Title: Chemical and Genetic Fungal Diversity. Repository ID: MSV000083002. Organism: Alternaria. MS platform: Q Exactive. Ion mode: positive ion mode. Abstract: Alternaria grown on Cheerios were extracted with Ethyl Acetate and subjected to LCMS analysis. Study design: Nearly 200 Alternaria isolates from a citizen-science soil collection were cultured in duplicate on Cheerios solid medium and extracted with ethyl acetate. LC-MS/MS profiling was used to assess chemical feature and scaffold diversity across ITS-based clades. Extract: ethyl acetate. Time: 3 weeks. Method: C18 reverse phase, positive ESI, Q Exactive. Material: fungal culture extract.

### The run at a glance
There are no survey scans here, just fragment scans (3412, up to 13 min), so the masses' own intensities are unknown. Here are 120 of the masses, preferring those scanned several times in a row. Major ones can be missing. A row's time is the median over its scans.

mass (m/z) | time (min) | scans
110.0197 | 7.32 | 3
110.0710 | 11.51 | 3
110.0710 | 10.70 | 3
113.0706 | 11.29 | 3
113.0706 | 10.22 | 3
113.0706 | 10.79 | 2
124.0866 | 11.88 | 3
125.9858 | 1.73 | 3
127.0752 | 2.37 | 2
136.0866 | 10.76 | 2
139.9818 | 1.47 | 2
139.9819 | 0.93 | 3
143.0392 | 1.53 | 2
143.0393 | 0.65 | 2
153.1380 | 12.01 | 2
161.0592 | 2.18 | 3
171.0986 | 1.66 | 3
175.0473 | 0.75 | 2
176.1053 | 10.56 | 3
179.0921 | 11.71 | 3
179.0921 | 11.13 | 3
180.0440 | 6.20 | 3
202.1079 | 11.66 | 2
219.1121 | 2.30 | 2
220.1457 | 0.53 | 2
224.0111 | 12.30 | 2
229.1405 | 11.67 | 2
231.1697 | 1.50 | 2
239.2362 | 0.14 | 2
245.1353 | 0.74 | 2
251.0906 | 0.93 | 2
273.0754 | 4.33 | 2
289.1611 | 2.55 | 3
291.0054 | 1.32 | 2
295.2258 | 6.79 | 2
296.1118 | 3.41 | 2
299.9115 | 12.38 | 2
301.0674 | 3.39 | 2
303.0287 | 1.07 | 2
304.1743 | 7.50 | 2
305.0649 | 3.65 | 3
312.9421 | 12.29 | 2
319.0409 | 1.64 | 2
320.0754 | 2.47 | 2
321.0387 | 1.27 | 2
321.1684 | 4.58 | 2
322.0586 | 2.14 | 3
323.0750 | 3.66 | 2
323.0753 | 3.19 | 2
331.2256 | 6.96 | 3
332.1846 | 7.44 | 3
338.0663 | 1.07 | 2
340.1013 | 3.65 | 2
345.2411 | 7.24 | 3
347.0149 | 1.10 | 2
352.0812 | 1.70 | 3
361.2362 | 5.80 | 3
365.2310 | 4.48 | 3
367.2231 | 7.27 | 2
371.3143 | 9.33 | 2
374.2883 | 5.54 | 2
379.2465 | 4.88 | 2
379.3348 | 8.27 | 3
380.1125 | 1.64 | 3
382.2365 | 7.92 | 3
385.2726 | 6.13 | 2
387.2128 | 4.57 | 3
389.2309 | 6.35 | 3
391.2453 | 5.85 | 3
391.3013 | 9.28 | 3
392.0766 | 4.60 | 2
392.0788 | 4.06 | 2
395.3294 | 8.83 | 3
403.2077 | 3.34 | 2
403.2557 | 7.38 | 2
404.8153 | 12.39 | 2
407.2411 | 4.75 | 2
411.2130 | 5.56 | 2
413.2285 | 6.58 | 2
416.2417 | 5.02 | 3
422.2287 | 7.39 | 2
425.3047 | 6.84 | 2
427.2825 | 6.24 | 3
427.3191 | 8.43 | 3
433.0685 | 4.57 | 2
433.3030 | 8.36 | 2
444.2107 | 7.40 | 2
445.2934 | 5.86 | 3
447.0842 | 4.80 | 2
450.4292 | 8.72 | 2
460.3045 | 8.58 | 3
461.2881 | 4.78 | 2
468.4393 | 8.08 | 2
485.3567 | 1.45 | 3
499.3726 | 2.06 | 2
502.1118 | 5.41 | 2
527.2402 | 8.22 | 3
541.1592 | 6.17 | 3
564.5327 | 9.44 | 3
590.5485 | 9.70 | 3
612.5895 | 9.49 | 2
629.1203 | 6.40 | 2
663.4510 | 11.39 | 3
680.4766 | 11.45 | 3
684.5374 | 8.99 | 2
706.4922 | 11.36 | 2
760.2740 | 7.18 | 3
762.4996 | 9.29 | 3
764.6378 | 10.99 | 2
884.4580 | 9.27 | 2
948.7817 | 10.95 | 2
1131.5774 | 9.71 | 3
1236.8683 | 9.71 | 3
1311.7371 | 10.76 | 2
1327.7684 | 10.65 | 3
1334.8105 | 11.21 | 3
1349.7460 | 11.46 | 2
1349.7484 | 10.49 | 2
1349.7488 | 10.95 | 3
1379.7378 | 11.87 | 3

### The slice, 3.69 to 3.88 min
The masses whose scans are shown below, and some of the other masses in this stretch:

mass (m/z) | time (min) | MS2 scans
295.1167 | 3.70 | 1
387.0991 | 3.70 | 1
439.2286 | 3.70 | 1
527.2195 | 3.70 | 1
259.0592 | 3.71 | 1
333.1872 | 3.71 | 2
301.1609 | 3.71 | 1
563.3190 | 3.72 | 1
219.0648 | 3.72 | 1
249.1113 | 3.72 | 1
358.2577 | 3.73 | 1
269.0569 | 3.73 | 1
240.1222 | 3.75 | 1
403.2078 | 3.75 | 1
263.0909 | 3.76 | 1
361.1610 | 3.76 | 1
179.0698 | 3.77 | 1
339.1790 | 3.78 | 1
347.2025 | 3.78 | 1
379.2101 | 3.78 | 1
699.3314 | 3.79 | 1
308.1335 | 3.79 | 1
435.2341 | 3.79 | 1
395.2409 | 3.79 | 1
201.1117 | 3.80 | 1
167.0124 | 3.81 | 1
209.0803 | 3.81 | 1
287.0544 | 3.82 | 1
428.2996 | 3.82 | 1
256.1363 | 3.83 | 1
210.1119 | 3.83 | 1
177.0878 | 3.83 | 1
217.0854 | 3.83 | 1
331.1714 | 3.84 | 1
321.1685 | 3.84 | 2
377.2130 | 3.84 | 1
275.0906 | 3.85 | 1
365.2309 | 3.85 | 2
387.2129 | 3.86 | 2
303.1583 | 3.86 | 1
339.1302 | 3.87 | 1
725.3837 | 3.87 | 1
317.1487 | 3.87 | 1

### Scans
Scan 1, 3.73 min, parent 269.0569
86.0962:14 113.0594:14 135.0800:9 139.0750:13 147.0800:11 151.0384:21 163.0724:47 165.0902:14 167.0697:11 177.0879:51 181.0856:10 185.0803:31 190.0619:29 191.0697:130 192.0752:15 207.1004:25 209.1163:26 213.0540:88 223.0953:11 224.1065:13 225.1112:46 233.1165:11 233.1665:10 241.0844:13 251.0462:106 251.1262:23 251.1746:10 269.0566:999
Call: Precursor loses H2O to 251.0462. Low-mass fragments fit 139.0750 C8H11O2+, 135.0800 C9H11O+, 113.0594 C6H9O2+.

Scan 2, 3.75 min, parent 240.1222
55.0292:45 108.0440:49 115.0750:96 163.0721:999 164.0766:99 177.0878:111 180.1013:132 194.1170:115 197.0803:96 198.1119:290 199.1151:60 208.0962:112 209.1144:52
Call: Ion C12H18NO4+, likely [M+H]+ of C12H17NO4; structure open. Some main peaks are unassigned, so the spectrum may be mixed.

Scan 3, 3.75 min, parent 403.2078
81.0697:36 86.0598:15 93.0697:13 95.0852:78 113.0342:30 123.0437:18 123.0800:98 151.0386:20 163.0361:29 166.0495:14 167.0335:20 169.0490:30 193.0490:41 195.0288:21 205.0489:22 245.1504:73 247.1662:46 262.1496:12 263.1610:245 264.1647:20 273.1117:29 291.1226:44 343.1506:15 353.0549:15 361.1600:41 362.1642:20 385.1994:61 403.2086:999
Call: Ion C21H32NaO6+, likely [M+Na]+ of C21H32O6; structure open. This scan alone may not settle the call. (p = 0.82).
Peaks: 81.0697 C6H9+; 93.0697 C7H9+; 95.0852 C7H11+; 123.0437 C7H7O2+; 123.0800 C8H11O+; 151.0386 C8H7O3+; 163.0361 C7H8NaO3+; 167.0335 C8H7O4+; 169.0490 C8H9O4+; 193.0490 C10H9O4+; 195.0288 C9H7O5+; 205.0489 C11H9O4+; 245.1504 C14H22NaO2+; 247.1662 C14H24NaO2+; 263.1610 C14H24NaO3+; 291.1226 C16H19O5+; 343.1506 C18H24NaO5+; 361.1600 C18H26NaO6+; 403.2086 C21H32NaO6+ (precursor)

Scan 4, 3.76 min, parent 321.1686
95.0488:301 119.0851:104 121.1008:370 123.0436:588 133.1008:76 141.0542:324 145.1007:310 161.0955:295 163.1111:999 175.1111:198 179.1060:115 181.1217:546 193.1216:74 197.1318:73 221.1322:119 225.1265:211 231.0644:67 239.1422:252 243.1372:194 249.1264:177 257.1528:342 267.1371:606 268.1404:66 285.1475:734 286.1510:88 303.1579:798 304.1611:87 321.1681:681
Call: Composition C18H25O5+; not identified further. (p = 1.00).
Peaks: 95.0488 C6H7O+; 119.0851 C9H11+; 121.1008 C9H13+; 123.0436 C7H7O2+; 133.1008 C10H13+; 141.0542 C7H9O3+; 145.1007 C11H13+; 161.0955 C11H13O+; 163.1111 C11H15O+; 175.1111 C12H15O+; 179.1060 C11H15O2+; 181.1217 C11H17O2+; 193.1216 C12H17O2+; 197.1318 C15H17+; 221.1322 C17H17+; 225.1265 C16H17O+; 239.1422 C17H19O+; 243.1372 C16H19O2+; 249.1264 C18H17O+; 257.1528 C17H21O2+; 267.1371 C18H19O2+; 285.1475 C18H21O3+; 303.1579 C18H23O4+; 321.1681 C18H25O5+ (precursor)

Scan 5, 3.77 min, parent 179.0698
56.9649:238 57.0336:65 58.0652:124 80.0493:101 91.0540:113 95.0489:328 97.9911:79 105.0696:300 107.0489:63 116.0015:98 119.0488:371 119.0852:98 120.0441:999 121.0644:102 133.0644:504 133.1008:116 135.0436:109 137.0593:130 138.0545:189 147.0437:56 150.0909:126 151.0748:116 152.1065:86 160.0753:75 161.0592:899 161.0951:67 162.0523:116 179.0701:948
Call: Ion C10H11O3+, likely [M+H]+ of C10H10O3; structure open. (p = 0.87).
Peaks: 57.0336 C3H5O+; 91.0540 C7H7+; 95.0489 C6H7O+; 105.0696 C8H9+; 107.0489 C7H7O+; 119.0488 C8H7O+; 121.0644 C8H9O+; 133.0644 C9H9O+; 135.0436 C8H7O2+; 137.0593 C8H9O2+; 147.0437 C9H7O2+; 151.0748 C9H11O2+; 161.0592 C10H9O2+; 179.0701 C10H11O3+ (precursor)

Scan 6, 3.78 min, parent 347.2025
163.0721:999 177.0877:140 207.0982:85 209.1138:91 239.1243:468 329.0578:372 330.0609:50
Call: Tentatively COCNc1nc(N(COC)COC)nc(N(COC)COC)n1 (C13H26N6O5, [M+H]+). (p = 0.68).
Chance of each structure for C13H26N6O5 [M+H]+: 68% COCNc1nc(N(COC)COC)nc(N(COC)COC)n1; 32% something else
Peaks: 163.0721 C6H7N6+; 177.0877 C7H9N6+

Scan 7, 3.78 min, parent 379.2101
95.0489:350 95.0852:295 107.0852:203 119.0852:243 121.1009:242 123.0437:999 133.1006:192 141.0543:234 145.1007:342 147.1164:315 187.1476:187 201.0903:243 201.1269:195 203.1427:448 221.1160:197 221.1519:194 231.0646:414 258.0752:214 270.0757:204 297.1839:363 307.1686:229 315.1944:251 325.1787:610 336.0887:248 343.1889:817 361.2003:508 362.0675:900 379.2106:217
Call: Ion C21H31O6+, likely [M+H]+ of C21H30O6; structure open. (p = 0.92).
Peaks: 95.0489 C6H7O+; 95.0852 C7H11+; 107.0852 C8H11+; 119.0852 C9H11+; 121.1009 C9H13+; 123.0437 C7H7O2+; 133.1006 C10H13+; 141.0543 C7H9O3+; 145.1007 C11H13+; 147.1164 C11H15+; 187.1476 C14H19+; 201.0903 C13H13O2+; 201.1269 C14H17O+; 203.1427 C14H19O+; 221.1160 C13H17O3+; 297.1839 C20H25O2+; 307.1686 C21H23O2+; 315.1944 C20H27O3+; 325.1787 C21H25O3+; 343.1889 C21H27O4+; 361.2003 C21H29O5+; 379.2106 C21H31O6+ (precursor)

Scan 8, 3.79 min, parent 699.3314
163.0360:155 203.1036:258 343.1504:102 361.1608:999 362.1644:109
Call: Ion C36H52NaO12+, likely [2M+Na]+ of C18H26O6; structure open. Another ion of the same compound would help confirm this. (p = 0.86).
Peaks: 163.0360 C7H8NaO3+; 203.1036 C11H16NaO2+; 343.1504 C18H24NaO5+; 361.1608 C18H26NaO6+

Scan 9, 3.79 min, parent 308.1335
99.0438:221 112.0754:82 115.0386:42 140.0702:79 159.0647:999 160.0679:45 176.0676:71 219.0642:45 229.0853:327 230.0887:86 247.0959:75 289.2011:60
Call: Ion C12H22NO8+, likely [M+NH4]+ of C12H18O8; structure open. (p = 0.74).
Peaks: 99.0438 C5H7O2+; 115.0386 C5H7O3+; 159.0647 C7H11O4+; 219.0642 C12H11O4+

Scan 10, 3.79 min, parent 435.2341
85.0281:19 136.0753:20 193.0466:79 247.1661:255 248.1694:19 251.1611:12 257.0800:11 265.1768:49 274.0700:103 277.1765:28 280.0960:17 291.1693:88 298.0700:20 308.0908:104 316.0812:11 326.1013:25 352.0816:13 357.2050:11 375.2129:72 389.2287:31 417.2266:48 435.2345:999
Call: Ion C22H36NaO7+, likely [M+Na]+ of C22H36O7; structure open. (p = 0.74).
Peaks: 85.0281 C4H5O2+; 193.0466 C8H10NaO4+; 247.1661 C14H24NaO2+; 251.1611 C13H24NaO3+; 265.1768 C14H26NaO3+; 277.1765 C15H26NaO3+; 357.2050 C22H29O4+; 375.2129 C20H32NaO5+; 389.2287 C21H34NaO5+; 435.2345 C22H36NaO7+ (precursor)

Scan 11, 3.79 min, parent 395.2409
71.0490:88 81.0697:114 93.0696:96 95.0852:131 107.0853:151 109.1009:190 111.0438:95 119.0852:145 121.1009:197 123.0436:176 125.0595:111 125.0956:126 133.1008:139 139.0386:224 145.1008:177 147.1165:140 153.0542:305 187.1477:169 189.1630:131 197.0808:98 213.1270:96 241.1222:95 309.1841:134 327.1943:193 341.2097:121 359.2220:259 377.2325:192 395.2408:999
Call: Ion C22H35O6+, likely [M+H]+ of C22H34O6; structure open. (p = 0.85). Class: Prenol lipids.
Chance of each structure for C22H34O6 [M+H]+: 35% Guignardone W, COC1CC(O)C2=C(CC3C(C(C)=CCC(O)C(C)(C)O)CCC3(C)O2)C1=O; 65% something else
Peaks: 71.0490 C4H7O+; 81.0697 C6H9+; 93.0696 C7H9+; 95.0852 C7H11+; 107.0853 C8H11+; 109.1009 C8H13+; 111.0438 C6H7O2+; 119.0852 C9H11+; 121.1009 C9H13+; 123.0436 C7H7O2+; 125.0595 C7H9O2+; 125.0956 C8H13O+; 133.1008 C10H13+; 139.0386 C7H7O3+; 145.1008 C11H13+; 147.1165 C11H15+; 153.0542 C8H9O3+; 187.1477 C14H19+; 189.1630 C14H21+; 197.0808 C10H13O4+; 213.1270 C15H17O+; 309.1841 C21H25O2+; 327.1943 C21H27O3+; 341.2097 C22H29O3+; 395.2408 C22H35O6+ (precursor)

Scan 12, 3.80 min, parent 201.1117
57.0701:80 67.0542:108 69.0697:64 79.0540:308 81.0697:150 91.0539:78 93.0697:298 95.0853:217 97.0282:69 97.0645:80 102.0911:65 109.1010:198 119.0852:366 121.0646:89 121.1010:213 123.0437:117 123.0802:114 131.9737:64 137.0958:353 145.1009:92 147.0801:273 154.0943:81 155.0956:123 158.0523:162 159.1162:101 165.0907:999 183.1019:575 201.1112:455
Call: Composition C10H17O4+; not identified further. (p = 1.00).
Peaks: 57.0701 C4H9+; 67.0542 C5H7+; 69.0697 C5H9+; 79.0540 C6H7+; 81.0697 C6H9+; 91.0539 C7H7+; 93.0697 C7H9+; 95.0853 C7H11+; 97.0282 C5H5O2+; 97.0645 C6H9O+; 109.1010 C8H13+; 119.0852 C9H11+; 121.0646 C8H9O+; 121.1010 C9H13+; 123.0437 C7H7O2+; 123.0802 C8H11O+; 137.0958 C9H13O+; 147.0801 C10H11O+; 165.0907 C10H13O2+; 183.1019 C10H15O3+; 201.1112 C10H17O4+ (precursor)

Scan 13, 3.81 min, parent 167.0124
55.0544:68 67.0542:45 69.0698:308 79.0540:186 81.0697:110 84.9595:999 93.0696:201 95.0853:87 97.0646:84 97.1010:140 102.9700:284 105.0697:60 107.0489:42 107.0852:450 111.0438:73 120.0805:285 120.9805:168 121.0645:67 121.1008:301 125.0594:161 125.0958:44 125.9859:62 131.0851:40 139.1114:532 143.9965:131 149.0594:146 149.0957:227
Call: Likely calcium adduct ion: CaC5H7N2O2+. (p = 0.54)

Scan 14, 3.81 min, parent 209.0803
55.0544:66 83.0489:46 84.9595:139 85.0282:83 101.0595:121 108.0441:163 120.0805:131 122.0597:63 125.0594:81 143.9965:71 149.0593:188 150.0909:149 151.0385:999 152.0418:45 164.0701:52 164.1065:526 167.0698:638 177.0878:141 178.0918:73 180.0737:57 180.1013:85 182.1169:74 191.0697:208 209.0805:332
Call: Precursor loses H2O to 191.0697, C2H2O to 167.0698, C2H4O2 to 149.0593. Low-mass fragments fit 125.0594 C7H9O2+, 101.0595 C5H9O2+, 85.0282 C4H5O2+, 55.0544 C4H7+.

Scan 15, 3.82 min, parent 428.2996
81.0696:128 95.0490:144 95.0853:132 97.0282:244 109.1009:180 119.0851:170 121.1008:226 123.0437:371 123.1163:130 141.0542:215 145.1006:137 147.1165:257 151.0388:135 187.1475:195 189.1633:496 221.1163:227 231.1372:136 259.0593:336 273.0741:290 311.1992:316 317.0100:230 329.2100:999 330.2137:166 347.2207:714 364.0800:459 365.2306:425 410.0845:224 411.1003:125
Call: Ion C23H42NO6+, likely [M+NH4]+ of C23H38O6; structure open. (p = 0.82).
Peaks: 81.0696 C6H9+; 95.0490 C6H7O+; 95.0853 C7H11+; 97.0282 C5H5O2+; 109.1009 C8H13+; 119.0851 C9H11+; 121.1008 C9H13+; 123.0437 C7H7O2+; 123.1163 C9H15+; 141.0542 C7H9O3+; 145.1006 C11H13+; 147.1165 C11H15+; 151.0388 C8H7O3+; 187.1475 C14H19+; 189.1633 C14H21+; 221.1163 C13H17O3+; 231.1372 C15H19O2+; 311.1992 C21H27O2+; 329.2100 C21H29O3+; 347.2207 C21H31O4+; 365.2306 C21H33O5+

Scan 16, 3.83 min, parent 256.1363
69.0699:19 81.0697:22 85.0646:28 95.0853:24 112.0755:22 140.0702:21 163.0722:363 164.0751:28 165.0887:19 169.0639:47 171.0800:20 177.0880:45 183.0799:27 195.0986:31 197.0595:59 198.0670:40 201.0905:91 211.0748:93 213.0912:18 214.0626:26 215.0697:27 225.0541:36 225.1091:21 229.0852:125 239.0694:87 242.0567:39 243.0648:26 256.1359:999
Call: Low-mass fragments fit 140.0702 C7H10NO2+, 112.0755 C6H10NO+, 95.0853 C7H11+, 85.0646 C5H9O+, 81.0697 C6H9+, 69.0699 C5H9+.

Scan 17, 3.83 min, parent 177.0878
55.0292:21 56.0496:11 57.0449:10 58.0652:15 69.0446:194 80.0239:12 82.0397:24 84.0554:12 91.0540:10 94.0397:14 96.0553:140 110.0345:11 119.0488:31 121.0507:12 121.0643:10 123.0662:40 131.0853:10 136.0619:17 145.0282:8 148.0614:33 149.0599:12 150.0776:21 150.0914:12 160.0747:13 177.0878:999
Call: Ion C7H9N6+, likely [M+H]+ of C7H8N6; structure open. (p = 0.73).
Peaks: 55.0292 C2H3N2+; 56.0496 C3H6N+; 57.0449 C2H5N2+; 69.0446 C3H5N2+; 80.0239 C3H2N3+; 82.0397 C3H4N3+; 84.0554 C3H6N3+; 94.0397 C4H4N3+; 96.0553 C4H6N3+; 121.0507 C5H5N4+; 123.0662 C5H7N4+; 136.0619 C5H6N5+; 148.0614 C6H6N5+; 150.0776 C6H8N5+; 177.0878 C7H9N6+ (precursor)

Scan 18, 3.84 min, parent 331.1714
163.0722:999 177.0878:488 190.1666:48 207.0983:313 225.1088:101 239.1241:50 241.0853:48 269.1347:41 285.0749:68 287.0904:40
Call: Tentative composition C12H23N6O5+. (p = 0.78).
Chance of each structure: 8% COCN(COC)c1nc(NC=O)nc(N(COC)COC)n1 as [M+H]+; 6% COCN(CO)c1nc(N(CO)COC)nc(N(CO)COC)n1 as [M+H-H2O]+; 3% COCN(CO)c1nc(N(CO)CO)nc(N(COC)COC)n1 as [M+H-H2O]+; 83% something else
Peaks: 163.0722 C6H7N6+; 177.0878 C7H9N6+; 190.1666 C7H20N5O+; 225.1088 C8H13N6O2+; 239.1241 C9H15N6O2+; 269.1347 C10H17N6O3+

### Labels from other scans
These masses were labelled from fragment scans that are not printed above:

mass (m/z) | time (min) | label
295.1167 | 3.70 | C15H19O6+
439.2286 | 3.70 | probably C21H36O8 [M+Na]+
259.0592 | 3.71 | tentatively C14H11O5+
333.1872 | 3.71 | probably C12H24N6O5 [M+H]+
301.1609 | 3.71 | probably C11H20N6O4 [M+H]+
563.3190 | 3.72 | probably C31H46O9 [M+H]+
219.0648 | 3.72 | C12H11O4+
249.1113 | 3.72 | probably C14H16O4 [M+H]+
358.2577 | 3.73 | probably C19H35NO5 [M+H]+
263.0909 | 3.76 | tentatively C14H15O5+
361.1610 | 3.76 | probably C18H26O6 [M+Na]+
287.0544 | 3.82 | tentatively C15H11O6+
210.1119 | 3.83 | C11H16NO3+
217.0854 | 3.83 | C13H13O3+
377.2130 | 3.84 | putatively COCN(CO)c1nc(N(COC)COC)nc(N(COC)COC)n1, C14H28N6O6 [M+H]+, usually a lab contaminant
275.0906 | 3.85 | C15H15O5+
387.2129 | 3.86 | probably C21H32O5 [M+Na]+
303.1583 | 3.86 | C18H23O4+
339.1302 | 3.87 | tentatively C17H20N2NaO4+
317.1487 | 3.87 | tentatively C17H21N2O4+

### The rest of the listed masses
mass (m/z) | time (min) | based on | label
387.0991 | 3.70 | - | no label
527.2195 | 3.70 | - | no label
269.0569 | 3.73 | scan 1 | no label
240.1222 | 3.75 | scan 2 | probably C12H17NO4 [M+H]+ (the spectrum may be mixed)
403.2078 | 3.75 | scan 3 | probably C21H32O6 [M+Na]+
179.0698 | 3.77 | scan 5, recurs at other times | probably C10H10O3 [M+H]+ (perhaps background, or a peak's tail)
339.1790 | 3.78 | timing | probably [M+H]+ of the molecule that gives 361.1610 (C18H26O6)
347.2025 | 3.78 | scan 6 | tentatively COCNc1nc(N(COC)COC)nc(N(COC)COC)n1, C13H26N6O5 [M+H]+, usually a lab contaminant
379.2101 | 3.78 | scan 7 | probably C21H30O6 [M+H]+
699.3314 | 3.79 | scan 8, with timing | probably [2M+Na]+ of the molecule that gives 361.1610 (C18H26O6)
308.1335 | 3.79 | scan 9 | probably C12H18O8 [M+NH4]+
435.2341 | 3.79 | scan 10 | probably C22H36O7 [M+Na]+
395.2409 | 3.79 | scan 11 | probably C22H34O6 [M+H]+
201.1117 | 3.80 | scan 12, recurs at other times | C10H17O4+ (perhaps background, or a peak's tail)
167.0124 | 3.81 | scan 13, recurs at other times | probably a calcium adduct ion (perhaps background, or a peak's tail)
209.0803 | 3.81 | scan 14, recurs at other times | no label (perhaps background, or a peak's tail)
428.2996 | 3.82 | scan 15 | probably C23H38O6 [M+NH4]+
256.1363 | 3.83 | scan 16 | no label
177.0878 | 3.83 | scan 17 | probably C7H8N6 [M+H]+
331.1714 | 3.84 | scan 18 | tentatively C12H23N6O5+
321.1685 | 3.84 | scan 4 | C18H25O5+
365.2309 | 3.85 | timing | probably [M+H]+ of the molecule that gives 387.2129 (C21H32O5)
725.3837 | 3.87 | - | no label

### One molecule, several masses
- At 3.76 min, 3 masses probably come from one molecule, C18H26O6: 361.1610 [M+Na]+, 339.1790 [M+H]+ and 699.3314 [2M+Na]+.
- At 3.86 min, 2 masses probably come from one molecule, C21H32O5: 387.2129 [M+Na]+ and 365.2309 [M+H]+.